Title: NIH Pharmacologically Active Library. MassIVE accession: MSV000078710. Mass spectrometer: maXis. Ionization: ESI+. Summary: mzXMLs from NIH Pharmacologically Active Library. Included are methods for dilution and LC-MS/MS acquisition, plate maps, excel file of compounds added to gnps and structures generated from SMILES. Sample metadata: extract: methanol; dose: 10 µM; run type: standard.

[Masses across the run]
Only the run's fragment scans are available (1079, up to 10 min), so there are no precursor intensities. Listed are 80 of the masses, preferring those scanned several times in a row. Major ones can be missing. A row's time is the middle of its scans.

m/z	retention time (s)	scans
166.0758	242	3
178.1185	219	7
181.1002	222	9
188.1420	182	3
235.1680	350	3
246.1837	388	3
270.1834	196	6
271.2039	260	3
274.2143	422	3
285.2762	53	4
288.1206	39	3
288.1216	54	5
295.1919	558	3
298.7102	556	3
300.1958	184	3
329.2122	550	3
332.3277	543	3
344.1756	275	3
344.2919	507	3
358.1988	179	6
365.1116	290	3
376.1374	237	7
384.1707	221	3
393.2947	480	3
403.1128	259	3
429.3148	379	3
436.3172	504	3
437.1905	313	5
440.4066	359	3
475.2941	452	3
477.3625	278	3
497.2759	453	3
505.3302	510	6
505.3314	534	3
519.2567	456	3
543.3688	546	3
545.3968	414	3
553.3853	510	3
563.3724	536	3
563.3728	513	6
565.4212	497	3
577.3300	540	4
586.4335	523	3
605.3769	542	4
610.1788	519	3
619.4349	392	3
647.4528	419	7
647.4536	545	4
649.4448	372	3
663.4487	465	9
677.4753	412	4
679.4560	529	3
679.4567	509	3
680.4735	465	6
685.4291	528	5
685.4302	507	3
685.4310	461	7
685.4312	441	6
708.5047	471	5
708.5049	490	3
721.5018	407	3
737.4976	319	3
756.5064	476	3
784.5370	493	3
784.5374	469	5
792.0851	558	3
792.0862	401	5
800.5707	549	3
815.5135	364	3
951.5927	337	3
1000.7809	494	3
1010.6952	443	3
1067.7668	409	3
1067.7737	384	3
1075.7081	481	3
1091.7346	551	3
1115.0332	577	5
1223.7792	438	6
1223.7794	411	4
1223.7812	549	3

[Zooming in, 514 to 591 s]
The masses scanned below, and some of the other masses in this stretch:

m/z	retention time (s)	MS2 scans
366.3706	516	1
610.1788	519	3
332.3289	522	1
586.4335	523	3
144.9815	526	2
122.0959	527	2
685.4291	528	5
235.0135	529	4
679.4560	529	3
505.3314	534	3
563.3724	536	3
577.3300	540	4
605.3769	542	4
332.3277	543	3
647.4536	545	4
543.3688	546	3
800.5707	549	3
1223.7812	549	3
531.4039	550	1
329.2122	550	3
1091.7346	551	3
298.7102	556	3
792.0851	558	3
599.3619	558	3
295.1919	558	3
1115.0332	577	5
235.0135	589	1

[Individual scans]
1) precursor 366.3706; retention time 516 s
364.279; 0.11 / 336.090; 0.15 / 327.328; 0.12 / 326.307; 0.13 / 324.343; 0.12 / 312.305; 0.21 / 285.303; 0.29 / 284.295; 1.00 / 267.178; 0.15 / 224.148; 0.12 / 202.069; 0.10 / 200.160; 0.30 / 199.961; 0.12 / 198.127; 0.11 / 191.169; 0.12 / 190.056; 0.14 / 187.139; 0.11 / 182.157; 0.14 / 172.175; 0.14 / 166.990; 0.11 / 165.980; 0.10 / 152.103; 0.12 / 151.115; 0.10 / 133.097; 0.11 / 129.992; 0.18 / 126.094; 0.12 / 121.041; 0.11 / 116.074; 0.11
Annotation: Ion formula probably C24H48NO+. This scan alone may not settle the call. Much of the strong signal is not assigned to this ion.

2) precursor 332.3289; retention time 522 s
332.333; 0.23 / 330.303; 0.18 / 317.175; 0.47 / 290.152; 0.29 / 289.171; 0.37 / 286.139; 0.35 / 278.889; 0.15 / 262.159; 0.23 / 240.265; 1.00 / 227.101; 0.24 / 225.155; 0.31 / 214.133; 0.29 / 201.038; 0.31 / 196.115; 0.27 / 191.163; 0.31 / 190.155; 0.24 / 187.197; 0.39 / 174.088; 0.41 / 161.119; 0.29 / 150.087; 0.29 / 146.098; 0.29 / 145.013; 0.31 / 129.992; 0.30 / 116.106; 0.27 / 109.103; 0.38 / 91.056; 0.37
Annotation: Tentatively Benzyl-dimethyl-tetradecylammonium, CCCCCCCCCCCCCC[N+](C)(C)Cc1ccccc1 or a related isomer (C23H42N, [M]+). Much of the strong signal is not assigned to this ion.

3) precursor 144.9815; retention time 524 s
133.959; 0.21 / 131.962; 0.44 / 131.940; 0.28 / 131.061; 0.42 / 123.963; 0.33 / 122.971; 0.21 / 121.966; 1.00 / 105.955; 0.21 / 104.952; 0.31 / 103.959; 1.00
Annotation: Reads as inorganic or metal-containing ion. (p = 0.80)

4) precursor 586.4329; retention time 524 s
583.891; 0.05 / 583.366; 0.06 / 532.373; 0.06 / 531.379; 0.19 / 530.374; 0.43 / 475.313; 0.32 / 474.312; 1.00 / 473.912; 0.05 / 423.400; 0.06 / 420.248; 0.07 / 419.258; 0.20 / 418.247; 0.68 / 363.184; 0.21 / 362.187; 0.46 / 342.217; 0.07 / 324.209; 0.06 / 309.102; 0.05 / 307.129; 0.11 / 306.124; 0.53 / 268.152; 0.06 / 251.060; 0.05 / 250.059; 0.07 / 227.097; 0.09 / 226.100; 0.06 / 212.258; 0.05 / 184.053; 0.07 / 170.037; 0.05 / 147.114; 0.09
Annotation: C36H61NO3P+; most likely C36H60NO3P as [M+H]+. No structure assigned. (p = 0.80).
Fragment ions: 530.374 C32H53NO3P+ loss of C4H8; 474.312 C28H45NO3P+; 423.400 C31H51+; 418.247 C24H37NO3P+; 362.187 C20H29NO3P+; 342.217 C18H33NO3P+; 250.059 C12H13NO3P+
Candidates for C36H60NO3P [M+H]+, with the chance of each: CCCCN(CCCC)P(=O)(Oc1ccc(C(C)(C)C)cc1C(C)(C)C)Oc1ccc(C(C)(C)C)cc1C(C)(C)C (in silico), p=11%; CC(C)(C)c1cc(C(C)(C)C)c(OP(N)(=O)Oc2c(C(C)(C)C)cc(C(C)(C)C)cc2C(C)(C)C)c(C(C)(C)C)c1 (in silico), p=3%; other, p=86%

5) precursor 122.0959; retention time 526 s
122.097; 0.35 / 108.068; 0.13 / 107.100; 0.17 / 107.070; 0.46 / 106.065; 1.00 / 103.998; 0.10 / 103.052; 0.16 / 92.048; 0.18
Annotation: [M+H]+ of C8H11N; best candidate, uncertain: N,N-Dimethylaniline, CN(C)c1ccccc1. This scan alone may not settle the call. (p = 0.54).
Fragment ions: 122.097 precursor; 106.065 C7H8N+ loss of CH4; 92.048 C6H6N+ loss of C2H6
Candidates for C8H11N [M+H]+, with the chance of each: N,N-Dimethylaniline, CN(C)c1ccccc1, p=54%; 2,4,6-Trimethylpyridine, Cc1cc(C)nc(C)c1, p=5%; other, p=41%

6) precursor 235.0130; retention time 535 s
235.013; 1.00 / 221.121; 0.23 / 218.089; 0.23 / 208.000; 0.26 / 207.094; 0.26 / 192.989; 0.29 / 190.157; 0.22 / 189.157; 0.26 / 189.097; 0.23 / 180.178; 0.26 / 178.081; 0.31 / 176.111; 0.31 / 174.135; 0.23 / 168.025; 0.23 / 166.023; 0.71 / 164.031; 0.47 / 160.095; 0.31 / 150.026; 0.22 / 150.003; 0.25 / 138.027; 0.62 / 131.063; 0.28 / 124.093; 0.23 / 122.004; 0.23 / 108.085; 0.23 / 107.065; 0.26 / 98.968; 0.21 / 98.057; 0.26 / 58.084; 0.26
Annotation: Ion formula probably C8H6F3N2OS+. Much of the strong signal is not assigned to this ion.

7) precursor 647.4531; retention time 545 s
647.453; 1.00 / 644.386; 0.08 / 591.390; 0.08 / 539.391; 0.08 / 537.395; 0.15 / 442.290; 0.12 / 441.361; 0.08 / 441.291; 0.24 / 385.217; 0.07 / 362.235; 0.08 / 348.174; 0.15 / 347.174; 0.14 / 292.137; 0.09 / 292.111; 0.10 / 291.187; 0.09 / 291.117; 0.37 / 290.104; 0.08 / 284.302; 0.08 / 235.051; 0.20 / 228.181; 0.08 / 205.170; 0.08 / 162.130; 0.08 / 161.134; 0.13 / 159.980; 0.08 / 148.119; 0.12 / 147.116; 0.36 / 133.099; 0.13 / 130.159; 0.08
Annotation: Ion formula probably C42H64O3P+. This scan alone may not settle the call.

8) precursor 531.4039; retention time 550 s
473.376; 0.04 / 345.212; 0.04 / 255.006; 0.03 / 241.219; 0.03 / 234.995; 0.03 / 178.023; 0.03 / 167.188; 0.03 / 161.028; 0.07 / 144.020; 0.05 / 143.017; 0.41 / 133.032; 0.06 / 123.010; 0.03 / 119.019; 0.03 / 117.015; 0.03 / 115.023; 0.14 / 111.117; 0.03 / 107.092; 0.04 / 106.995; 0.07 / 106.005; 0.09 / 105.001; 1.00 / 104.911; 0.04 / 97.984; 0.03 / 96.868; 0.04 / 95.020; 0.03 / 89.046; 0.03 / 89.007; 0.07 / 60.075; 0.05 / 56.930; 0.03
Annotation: Ion formula probably C30H59O5S+. (p = 0.58).
Fragment ions: 345.212 C18H33O4S+; 143.017 C6H7O2S+; 133.032 C5H9O2S+; 115.023 C5H7OS+; 105.001 C3H5O2S+; 89.007 C3H5OS+
Candidates for C30H58O5S [M+H]+, with the chance of each: Didodecyl 3,3'-sulphinylbispropionate, CCCCCCCCCCCCOC(=O)CC[S+]([O-])CCC(=O)OCCCCCCCCCCCC, p=43%; other, p=57%

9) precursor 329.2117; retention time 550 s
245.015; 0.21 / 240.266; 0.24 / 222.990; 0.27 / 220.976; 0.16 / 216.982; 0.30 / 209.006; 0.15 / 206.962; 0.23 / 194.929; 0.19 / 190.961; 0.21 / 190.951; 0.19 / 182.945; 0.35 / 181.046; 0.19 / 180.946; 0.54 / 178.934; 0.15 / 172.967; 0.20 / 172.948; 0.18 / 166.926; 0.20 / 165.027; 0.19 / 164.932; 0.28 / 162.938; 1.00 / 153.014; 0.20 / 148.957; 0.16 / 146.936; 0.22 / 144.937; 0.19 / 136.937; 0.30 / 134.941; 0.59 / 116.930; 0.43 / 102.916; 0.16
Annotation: Ion formula probably C21H29O3+. Possibly formed in the source. Much of the strong signal is not assigned to this ion.

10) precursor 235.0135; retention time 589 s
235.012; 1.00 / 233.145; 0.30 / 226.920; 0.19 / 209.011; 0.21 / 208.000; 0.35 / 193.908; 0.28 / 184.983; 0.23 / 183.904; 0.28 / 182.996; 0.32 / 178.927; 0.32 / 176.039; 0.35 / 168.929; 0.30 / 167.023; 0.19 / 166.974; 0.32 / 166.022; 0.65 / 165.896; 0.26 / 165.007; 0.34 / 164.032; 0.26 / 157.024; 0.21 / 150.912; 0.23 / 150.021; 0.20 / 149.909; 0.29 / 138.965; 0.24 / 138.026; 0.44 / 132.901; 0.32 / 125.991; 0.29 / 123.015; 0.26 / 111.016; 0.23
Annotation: Ion formula probably C8H6F3N2OS+. Much of the strong signal is not assigned to this ion.

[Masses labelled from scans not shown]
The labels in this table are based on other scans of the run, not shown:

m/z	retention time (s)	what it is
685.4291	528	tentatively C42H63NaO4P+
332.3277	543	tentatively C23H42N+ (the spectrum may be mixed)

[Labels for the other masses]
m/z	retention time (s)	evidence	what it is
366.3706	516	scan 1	tentatively C24H48NO+ (the spectrum may be mixed)
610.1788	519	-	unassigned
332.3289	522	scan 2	tentatively Benzyl-dimethyl-tetradecylammonium or an isomer, C23H42N [M]+ (the spectrum may be mixed), usually a lab contaminant
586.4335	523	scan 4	probably C36H60NO3P [M+H]+
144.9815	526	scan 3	probably an inorganic or metal-containing ion
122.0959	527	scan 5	tentatively N,N-Dimethylaniline, C8H11N [M+H]+, usually a lab contaminant
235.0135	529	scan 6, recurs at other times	tentatively C8H6F3N2OS+ (the spectrum may be mixed) (perhaps background, or a peak's tail)
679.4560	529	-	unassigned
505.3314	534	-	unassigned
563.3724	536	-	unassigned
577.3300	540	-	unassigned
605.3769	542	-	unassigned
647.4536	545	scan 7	tentatively C42H64O3P+
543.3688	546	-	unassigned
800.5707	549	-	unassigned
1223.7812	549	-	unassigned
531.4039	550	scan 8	tentatively C30H59O5S+
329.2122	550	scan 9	tentatively C21H29O3+ (the spectrum may be mixed)
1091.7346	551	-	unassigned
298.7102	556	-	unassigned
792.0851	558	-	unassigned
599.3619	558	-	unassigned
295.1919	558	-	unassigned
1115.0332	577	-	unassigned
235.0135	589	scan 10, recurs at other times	tentatively C8H6F3N2OS+ (the spectrum may be mixed) (perhaps background, or a peak's tail)